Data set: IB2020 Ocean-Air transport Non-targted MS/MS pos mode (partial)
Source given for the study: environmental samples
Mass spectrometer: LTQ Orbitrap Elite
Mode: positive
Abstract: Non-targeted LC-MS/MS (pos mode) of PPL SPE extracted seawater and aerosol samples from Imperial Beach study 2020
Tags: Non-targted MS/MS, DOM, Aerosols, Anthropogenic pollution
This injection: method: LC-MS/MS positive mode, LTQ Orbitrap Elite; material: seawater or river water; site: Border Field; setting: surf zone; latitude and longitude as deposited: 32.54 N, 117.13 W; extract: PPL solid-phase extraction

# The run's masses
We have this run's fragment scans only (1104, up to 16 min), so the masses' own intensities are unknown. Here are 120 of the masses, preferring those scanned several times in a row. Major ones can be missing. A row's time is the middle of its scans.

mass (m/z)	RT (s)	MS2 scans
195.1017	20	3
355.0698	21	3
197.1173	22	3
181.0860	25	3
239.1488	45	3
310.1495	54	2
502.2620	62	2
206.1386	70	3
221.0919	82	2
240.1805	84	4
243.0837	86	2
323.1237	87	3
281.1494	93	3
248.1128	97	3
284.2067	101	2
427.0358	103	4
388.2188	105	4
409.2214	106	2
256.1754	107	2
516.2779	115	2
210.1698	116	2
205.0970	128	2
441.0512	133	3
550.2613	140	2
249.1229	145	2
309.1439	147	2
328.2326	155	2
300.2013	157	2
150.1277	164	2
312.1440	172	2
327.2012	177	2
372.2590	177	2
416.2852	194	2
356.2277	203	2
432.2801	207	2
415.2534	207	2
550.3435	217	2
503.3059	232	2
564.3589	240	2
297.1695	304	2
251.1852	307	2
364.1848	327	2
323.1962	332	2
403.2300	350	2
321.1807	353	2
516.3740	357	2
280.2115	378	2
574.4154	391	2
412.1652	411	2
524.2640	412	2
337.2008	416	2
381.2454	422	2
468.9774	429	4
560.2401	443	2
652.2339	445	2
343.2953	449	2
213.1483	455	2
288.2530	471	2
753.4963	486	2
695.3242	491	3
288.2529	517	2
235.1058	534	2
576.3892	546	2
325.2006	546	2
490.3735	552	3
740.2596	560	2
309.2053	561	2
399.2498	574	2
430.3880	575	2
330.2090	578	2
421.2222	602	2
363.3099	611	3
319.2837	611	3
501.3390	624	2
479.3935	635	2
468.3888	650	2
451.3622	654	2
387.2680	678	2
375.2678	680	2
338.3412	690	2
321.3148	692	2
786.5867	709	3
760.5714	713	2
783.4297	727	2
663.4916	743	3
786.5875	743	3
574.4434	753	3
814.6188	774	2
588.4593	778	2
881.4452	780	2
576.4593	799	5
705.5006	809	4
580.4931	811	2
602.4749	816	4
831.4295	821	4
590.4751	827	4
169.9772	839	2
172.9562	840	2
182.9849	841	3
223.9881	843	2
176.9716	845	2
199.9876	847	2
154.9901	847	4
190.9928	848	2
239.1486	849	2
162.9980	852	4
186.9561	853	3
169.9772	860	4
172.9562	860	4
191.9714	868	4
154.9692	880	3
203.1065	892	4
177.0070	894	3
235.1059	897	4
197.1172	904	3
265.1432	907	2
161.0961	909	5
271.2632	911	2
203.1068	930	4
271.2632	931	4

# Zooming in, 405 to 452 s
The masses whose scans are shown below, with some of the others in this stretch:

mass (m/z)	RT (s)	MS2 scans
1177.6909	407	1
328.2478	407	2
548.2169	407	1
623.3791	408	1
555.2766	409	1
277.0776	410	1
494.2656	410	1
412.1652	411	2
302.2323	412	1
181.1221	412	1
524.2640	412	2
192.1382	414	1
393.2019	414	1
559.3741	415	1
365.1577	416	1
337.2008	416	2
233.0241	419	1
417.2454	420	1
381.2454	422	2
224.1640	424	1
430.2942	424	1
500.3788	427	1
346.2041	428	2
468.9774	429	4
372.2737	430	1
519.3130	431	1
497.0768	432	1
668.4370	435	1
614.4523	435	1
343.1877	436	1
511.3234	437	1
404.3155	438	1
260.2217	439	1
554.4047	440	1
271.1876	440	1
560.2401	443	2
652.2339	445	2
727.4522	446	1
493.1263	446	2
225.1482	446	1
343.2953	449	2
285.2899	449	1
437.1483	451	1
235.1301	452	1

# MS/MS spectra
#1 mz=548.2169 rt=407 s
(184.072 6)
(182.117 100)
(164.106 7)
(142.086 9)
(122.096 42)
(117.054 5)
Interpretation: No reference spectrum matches. Candidate ion formulas, none certain: C33H30N3O5+ 0.18. By mass alone: 164.106 C10H14NO+, 142.086 C7H12NO2+, 122.096 C8H12N+.

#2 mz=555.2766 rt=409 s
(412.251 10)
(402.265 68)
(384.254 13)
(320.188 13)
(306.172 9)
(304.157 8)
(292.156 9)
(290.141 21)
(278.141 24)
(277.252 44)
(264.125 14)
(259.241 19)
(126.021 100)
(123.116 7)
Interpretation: Ion C24H47N2O8S2+, likely [M+H]+ of C24H46N2O8S2; structure open.
Annotated peaks:
123.116 = C9H15+
126.021 = C2H8NO3S+
259.241 = C19H31+
264.125 = C11H22NO4S+
277.252 = C19H33O+
278.141 = C12H24NO4S+
290.141 = C13H24NO4S+
292.156 = C13H26NO4S+
304.157 = C14H26NO4S+
306.172 = C14H28NO4S+
320.188 = C15H30NO4S+
384.254 = C21H38NO3S+
402.265 = C21H40NO4S+
412.251 = C22H38NO4S+

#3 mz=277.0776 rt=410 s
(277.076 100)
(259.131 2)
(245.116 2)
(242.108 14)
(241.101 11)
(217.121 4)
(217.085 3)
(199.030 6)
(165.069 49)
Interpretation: Tentatively (2-Chlorophenyl)diphenylmethanol, OC(c1ccccc1)(c1ccccc1)c1ccccc1Cl (C19H15ClO, [M+H-H2O]+). Class: Triphenyl compounds.
Annotated peaks:
165.069 = C13H9+
199.030 = C13H8Cl+ (C6H6 lost)
241.101 = C19H13+ (HCl lost)
242.108 = C19H14+•
277.076 = precursor
Chance of each structure:
(2-Chlorophenyl)diphenylmethanol, OC(c1ccccc1)(c1ccccc1)c1ccccc1Cl as [M+H-H2O]+: 0.68
(4-chlorophenyl)-diphenylmethanol, OC(c1ccccc1)(c1ccccc1)c1ccc(Cl)cc1 as [M+H-H2O]+: 0.07
9-(2-chlorophenyl)-9H-fluorene, Clc1ccccc1C1c2ccccc2-c2ccccc21 as [M+H]+: 0.07
not listed: 0.18

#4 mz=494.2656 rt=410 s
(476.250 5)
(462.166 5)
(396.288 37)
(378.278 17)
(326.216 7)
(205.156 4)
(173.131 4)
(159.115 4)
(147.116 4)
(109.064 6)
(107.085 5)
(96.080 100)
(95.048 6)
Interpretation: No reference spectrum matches. No formula scored well. Losses from the precursor: H3PO4 to 396.288. By mass alone: 109.064 C7H9O+, 96.080 C6H10N+, 95.048 C6H7O+.

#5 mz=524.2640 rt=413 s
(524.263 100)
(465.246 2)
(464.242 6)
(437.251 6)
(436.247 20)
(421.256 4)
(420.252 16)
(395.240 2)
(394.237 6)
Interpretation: Ion formula probably C30H38NO7+.
Annotated peaks:
394.237 = C25H32NO3+
420.252 = C27H34NO3+
436.247 = C27H34NO4+ (C3H4O3 lost)
464.242 = C28H34NO5+ (C2H4O2 lost)
524.263 = precursor

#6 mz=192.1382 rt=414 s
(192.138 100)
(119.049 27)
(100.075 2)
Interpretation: Ion formula C12H18NO+; adduct and structure open. Class: Benzene and substituted derivatives.
Annotated peaks:
100.075 = C5H10NO+ (C7H8 lost)
119.049 = C8H7O+ (C4H11N lost)
192.138 = precursor

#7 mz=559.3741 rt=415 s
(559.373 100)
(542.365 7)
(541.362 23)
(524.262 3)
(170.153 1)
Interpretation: Ion formula probably C32H51N2O6+.
Annotated peaks:
170.153 = C10H20NO+
541.362 = C32H49N2O5+ (H2O lost)
559.373 = precursor
Chance of each structure for C32H50N2O6 [M+H]+:
CC1CC(C)CC(C)C(O)C(C#N)=CC=CCC(C2CCCC2C(=O)N2CCOCC2)OC(=O)CC(O)C(C)C1: 0.12
CC1(C)CC(C(CC(=O)O)NC(=O)CON=C2C=C3CCC4C(CCC5(C)C4CCC5(C)O)C3(C)CC2)CCO1: 0.04
not listed: 0.84

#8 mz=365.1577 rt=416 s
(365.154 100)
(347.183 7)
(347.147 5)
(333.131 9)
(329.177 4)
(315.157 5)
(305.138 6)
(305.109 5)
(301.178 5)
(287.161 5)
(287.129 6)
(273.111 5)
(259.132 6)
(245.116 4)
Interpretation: Ion formula probably C17H26NaO7+. This scan alone may not settle the call.
Annotated peaks:
245.116 = C15H17O3+
259.132 = C16H19O3+
273.111 = C16H17O4+
287.161 = C16H24NaO3+ (CH2O4 lost)
305.138 = C17H21O5+
365.154 = precursor

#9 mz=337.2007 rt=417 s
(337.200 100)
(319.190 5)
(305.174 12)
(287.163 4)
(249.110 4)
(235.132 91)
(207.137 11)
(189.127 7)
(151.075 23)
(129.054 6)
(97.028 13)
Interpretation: Ion formula C19H29O5+; adduct and structure open.
Annotated peaks:
97.028 = C5H5O2+
129.054 = C6H9O3+
151.075 = C9H11O2+
189.127 = C13H17O+
207.137 = C13H19O2+
235.132 = C14H19O3+
249.110 = C14H17O4+ (C5H12O lost)
287.163 = C18H23O3+
305.174 = C18H25O4+ (CH4O lost)
319.190 = C19H27O4+ (H2O lost)
337.200 = precursor

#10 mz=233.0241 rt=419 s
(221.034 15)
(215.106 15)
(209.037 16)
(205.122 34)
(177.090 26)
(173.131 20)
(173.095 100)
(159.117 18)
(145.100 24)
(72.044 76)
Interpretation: [M+H]+ of C9H10Cl2N2O, probably Diuron, CN(C)C(=O)Nc1ccc(Cl)c(Cl)c1.

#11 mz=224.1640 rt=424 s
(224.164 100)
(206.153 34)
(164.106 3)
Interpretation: Ion C13H22NO2+, likely [M+H]+ of C13H21NO2; structure open.
Annotated peaks:
164.106 = C10H14NO+ (C3H8O lost)
206.153 = C13H20NO+ (H2O lost)
224.164 = precursor

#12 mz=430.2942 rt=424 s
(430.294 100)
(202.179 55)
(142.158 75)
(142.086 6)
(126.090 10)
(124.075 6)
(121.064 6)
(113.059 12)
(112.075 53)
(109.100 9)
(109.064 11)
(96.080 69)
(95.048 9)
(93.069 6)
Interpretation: Ion formula probably C26H40NO4+.
Annotated peaks:
93.069 = C7H9+
95.048 = C6H7O+
96.080 = C6H10N+
109.064 = C7H9O+
109.100 = C8H13+
112.075 = C6H10NO+
113.059 = C6H9O2+
121.064 = C8H9O+
124.075 = C7H10NO+
126.090 = C7H12NO+
142.086 = C7H12NO2+
142.158 = C9H20N+
202.179 = C11H24NO2+
430.294 = precursor

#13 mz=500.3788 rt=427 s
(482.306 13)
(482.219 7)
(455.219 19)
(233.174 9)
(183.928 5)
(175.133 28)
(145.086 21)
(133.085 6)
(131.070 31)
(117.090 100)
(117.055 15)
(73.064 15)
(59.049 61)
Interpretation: [M+NH4]+ of C24H50O9, probably PPG (8), CC(O)COC(C)COC(C)COC(C)COC(C)COC(C)COC(C)COC(C)CO. Class: Organooxygen compounds.
Annotated peaks:
59.049 = C3H7O+
73.064 = C4H9O+
117.055 = C5H9O3+
117.090 = C6H13O2+
131.070 = C6H11O3+
133.085 = C6H13O3+
145.086 = C7H13O3+
175.133 = C9H19O3+
233.174 = C12H25O4+
Chance of each structure for C24H50O9 [M+NH4]+:
PPG (8), CC(O)COC(C)COC(C)COC(C)COC(C)COC(C)COC(C)COC(C)CO: 0.75
CC(O)COCC(C)OC(C)(C)OC(C)COCC(C)OC(C)(C)OC(C)COCC(C)O: 0.05
not listed: 0.20

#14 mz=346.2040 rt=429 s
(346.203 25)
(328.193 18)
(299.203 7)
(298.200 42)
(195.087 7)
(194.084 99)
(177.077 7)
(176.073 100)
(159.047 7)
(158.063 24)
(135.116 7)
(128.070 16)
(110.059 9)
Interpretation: Ion formula probably C17H32NO4S+.
Annotated peaks:
110.059 = C6H8NO+
128.070 = C6H10NO2+
135.116 = C10H15+
158.063 = C7H12NOS+
159.047 = C7H11O2S+
176.073 = C7H14NO2S+
194.084 = C7H16NO3S+
298.200 = C16H28NO4+ (CH4S lost)
328.193 = C17H30NO3S+ (H2O lost)
346.203 = precursor

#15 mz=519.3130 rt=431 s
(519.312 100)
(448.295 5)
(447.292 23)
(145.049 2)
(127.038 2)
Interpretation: Ion C24H48NaO10+, likely [M+Na]+ of C24H48O10; structure open.
Annotated peaks:
127.038 = C6H7O3+
145.049 = C6H9O4+
519.312 = precursor
Chance of each structure for C24H48O10 [M+Na]+:
CCCCCCCOCCOCCOCCOCCOCCOCCOCCOCCC(=O)O: 0.49
not listed: 0.51

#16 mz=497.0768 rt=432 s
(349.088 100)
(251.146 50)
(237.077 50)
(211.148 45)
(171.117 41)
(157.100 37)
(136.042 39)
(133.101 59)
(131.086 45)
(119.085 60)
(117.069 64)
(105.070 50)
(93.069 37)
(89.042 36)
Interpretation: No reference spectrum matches. No formula scored well. By mass alone: 171.117 C13H15+, 157.100 C12H13+, 133.101 C10H13+, 131.086 C10H11+, 119.085 C9H11+, 117.069 C9H9+, 105.070 C8H9+, 93.069 C7H9+.

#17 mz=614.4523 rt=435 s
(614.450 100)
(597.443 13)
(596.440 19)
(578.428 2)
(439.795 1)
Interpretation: Ion formula probably C36H60N3O5+.
Annotated peaks:
578.428 = C36H56N3O3+ (2 H2O lost)
596.440 = C36H58N3O4+ (H2O lost)
614.450 = precursor

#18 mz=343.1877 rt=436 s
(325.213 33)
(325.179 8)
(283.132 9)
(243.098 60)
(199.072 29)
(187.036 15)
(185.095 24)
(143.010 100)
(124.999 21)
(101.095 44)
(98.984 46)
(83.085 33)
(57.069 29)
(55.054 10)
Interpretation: [M+H]+ of C14H31O7P; a weak lead is bis(2-butoxyethyl) 2-hydroxyethyl phosphate, CCCCOCCOP(=O)(OCCO)OCCOCCCC or something close to it. Class: Organic phosphoric acids and derivatives.
Annotated peaks:
55.054 = C4H7+
57.069 = C4H9+
83.085 = C6H11+
98.984 = H4O4P+
101.095 = C6H13O+
124.999 = C2H6O4P+
143.010 = C2H8O5P+
185.095 = C13H13O+
187.036 = C4H12O6P+
199.072 = C6H16O5P+
243.098 = C8H20O6P+
Chance of each structure for C14H31O7P [M+H]+:
bis(2-butoxyethyl) 2-hydroxyethyl phosphate, CCCCOCCOP(=O)(OCCO)OCCOCCCC: 0.39
CCCCOCCOCCOP(=O)(O)OCCOCCCC (in silico): 0.04
not listed: 0.57

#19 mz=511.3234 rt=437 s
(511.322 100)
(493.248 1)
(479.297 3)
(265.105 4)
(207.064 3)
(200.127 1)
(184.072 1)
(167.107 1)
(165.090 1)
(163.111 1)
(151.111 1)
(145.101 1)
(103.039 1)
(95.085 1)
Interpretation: Ion formula probably C26H48NaO8+.
Annotated peaks:
95.085 = C7H11+
103.039 = C4H7O3+
145.101 = C11H13+
151.111 = C10H15O+
163.111 = C11H15O+
165.090 = C10H13O2+
167.107 = C10H15O2+
207.064 = C11H11O4+
265.105 = C14H17O5+
479.297 = C25H44NaO7+ (CH4O lost)
511.322 = precursor

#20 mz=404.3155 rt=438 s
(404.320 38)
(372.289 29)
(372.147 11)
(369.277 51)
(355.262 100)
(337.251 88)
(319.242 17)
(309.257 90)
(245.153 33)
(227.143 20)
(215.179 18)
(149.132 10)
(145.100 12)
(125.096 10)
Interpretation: [M+H]+ of C25H41NO3; a weak lead is COC(=O)CCC(C)C1CCC2C3CCC4CC(N)CCC4(C)C3CC(=O)C12C or something close to it. Class: Steroids and steroid derivatives.
Annotated peaks:
125.096 = C8H13O+
145.100 = C11H13+
149.132 = C11H17+
215.179 = C16H23+
245.153 = C16H21O2+
309.257 = C23H33+
337.251 = C24H33O+
355.262 = C24H35O2+
369.277 = C25H37O2+ (H2O + NH3 lost)
372.289 = C24H38NO2+ (CH4O lost)
Chance of each structure:
COC(=O)CCC(C)C1CCC2C3CCC4CC(N)CCC4(C)C3CC(=O)C12C as [M+H]+: 0.37
COC(=O)CCC(C)C1CCC2C3CCC4CCCCC4(C)C3=CC(=O)C12C as [M+NH4]+: 0.09
not listed: 0.54

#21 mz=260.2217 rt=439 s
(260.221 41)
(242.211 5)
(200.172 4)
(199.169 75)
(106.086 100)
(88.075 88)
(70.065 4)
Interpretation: [M+H]+ of C14H29NO3, probably N,N-bis(2-hydroxyethyl)decanamide, CCCCCCCCCC(=O)N(CCO)CCO. Class: Fatty Acyls.
Annotated peaks:
70.065 = C4H8N+
88.075 = C4H10NO+
106.086 = C4H12NO2+ (piece *N(CCO)CCO)
199.169 = C12H23O2+ (C2H7NO lost)
242.211 = C14H28NO2+ (H2O lost)
260.221 = precursor
Chance of each structure for C14H29NO3 [M+H]+:
N,N-bis(2-hydroxyethyl)decanamide, CCCCCCCCCC(=O)N(CCO)CCO: 0.77
not listed: 0.23

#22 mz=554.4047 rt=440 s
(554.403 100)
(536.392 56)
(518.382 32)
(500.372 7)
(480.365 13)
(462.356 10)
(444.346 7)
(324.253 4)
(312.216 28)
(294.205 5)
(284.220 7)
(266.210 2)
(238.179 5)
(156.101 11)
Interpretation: Ion C31H56NO7+, likely [M+H]+ of C31H55NO7; structure open.
Annotated peaks:
156.101 = C8H14NO2+
238.179 = C14H24NO2+
266.210 = C16H28NO2+
284.220 = C16H30NO3+
294.205 = C17H28NO3+
312.216 = C17H30NO4+
324.253 = C19H34NO3+
444.346 = C28H46NO3+
462.356 = C28H48NO4+ (C3H8O3 lost)
480.365 = C28H50NO5+ (C3H6O2 lost)
500.372 = C31H50NO4+ (3 H2O lost)
518.382 = C31H52NO5+ (2 H2O lost)
536.392 = C31H54NO6+ (H2O lost)
554.403 = precursor

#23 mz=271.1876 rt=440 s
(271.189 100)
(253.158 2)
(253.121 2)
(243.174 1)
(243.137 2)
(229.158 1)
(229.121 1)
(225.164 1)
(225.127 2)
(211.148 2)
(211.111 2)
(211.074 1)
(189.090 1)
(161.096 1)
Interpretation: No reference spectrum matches. No formula scored well.

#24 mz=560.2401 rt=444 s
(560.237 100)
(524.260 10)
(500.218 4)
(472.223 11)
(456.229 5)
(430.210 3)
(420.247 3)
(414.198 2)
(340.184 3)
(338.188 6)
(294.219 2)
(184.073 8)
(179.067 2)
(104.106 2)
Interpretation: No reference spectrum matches. No formula scored well. Losses from the precursor: HCl to 524.260, C2H4O2 to 500.218. By mass alone: 104.106 C5H14NO+.

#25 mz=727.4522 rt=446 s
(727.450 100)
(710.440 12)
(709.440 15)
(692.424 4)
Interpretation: Ion formula probably C41H63N2O9+. This scan alone may not settle the call.

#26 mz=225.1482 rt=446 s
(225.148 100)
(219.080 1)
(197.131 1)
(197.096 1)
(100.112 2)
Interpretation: Ion formula C13H21O3+; adduct and structure open. This scan alone may not settle the call.

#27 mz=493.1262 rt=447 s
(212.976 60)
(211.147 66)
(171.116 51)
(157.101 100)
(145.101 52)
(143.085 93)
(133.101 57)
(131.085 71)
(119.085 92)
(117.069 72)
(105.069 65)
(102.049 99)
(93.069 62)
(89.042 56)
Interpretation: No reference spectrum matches. Candidate ion formulas, none certain: C22H25N2O9S+ 0.24. By mass alone: 171.116 C13H15+, 157.101 C12H13+, 145.101 C11H13+, 143.085 C11H11+, 133.101 C10H13+, 131.085 C10H11+, 119.085 C9H11+, 117.069 C9H9+, 105.069 C8H9+, 93.069 C7H9+.

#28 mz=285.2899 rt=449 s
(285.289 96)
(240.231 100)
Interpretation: [M+H]+ of C17H36N2O; a weak lead is N-[3-(Dimethylamino)propyl]dodecanamide, CCCCCCCCCCCC(=O)NCCCN(C)C or something close to it. Class: Fatty Acyls.
Annotated peaks:
240.231 = C15H30NO+ (C2H7N lost)
285.289 = precursor

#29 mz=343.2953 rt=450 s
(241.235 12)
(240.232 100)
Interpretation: Ion formula C19H39N2O3+; adduct and structure open. Class: Carboxylic acids and derivatives.
Annotated peaks:
240.232 = C15H30NO+

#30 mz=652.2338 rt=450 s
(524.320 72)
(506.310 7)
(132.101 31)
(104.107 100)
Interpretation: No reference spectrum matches. No formula scored well. By mass alone: 132.101 C6H14NO2+, 104.107 C5H14NO+.

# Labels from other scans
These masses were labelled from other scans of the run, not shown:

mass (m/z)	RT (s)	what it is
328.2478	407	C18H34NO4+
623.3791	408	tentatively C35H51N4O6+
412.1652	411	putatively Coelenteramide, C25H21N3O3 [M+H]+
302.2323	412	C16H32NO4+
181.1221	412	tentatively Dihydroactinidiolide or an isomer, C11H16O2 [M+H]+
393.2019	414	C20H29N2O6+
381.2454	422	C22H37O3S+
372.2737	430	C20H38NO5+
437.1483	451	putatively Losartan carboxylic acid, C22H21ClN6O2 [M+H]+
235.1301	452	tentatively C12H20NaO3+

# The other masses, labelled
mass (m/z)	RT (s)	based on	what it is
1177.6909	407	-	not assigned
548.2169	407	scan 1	not assigned
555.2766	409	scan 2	probably C24H46N2O8S2 [M+H]+
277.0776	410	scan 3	tentatively (2-Chlorophenyl)diphenylmethanol, C19H15ClO [M+H-H2O]+
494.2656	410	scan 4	not assigned
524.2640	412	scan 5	tentatively C30H38NO7+
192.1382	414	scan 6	C12H18NO+
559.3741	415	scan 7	tentatively C32H51N2O6+
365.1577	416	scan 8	tentatively C17H26NaO7+
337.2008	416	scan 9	C19H29O5+
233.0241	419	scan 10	likely Diuron, C9H10Cl2N2O [M+H]+
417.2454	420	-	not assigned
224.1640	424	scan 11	probably C13H21NO2 [M+H]+
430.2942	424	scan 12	tentatively C26H40NO4+
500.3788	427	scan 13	likely PPG (8), C24H50O9 [M+NH4]+, usually a lab contaminant
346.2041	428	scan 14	tentatively C17H32NO4S+
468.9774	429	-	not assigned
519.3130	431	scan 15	probably C24H48O10 [M+Na]+
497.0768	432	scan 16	not assigned
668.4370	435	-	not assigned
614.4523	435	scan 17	tentatively C36H60N3O5+
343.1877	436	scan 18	tentatively bis(2-butoxyethyl) 2-hydroxyethyl phosphate or an isomer, C14H31O7P [M+H]+, usually a lab contaminant
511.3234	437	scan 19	tentatively C26H48NaO8+
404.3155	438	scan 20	tentatively COC(=O)CCC(C)C1CCC2C3CCC4CC(N)CCC4(C)C3CC(=O)C12C or an isomer, C25H41NO3 [M+H]+
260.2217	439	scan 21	likely N,N-bis(2-hydroxyethyl)decanamide, C14H29NO3 [M+H]+, usually a lab contaminant
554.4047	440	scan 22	probably C31H55NO7 [M+H]+
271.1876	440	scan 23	not assigned
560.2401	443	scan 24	not assigned
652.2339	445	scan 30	not assigned
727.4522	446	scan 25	tentatively C41H63N2O9+
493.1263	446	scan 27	not assigned
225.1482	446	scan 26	probably C13H21O3+
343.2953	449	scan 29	C19H39N2O3+
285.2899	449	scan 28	tentatively N-[3-(Dimethylamino)propyl]dodecanamide or an isomer, C17H36N2O [M+H]+, usually a lab contaminant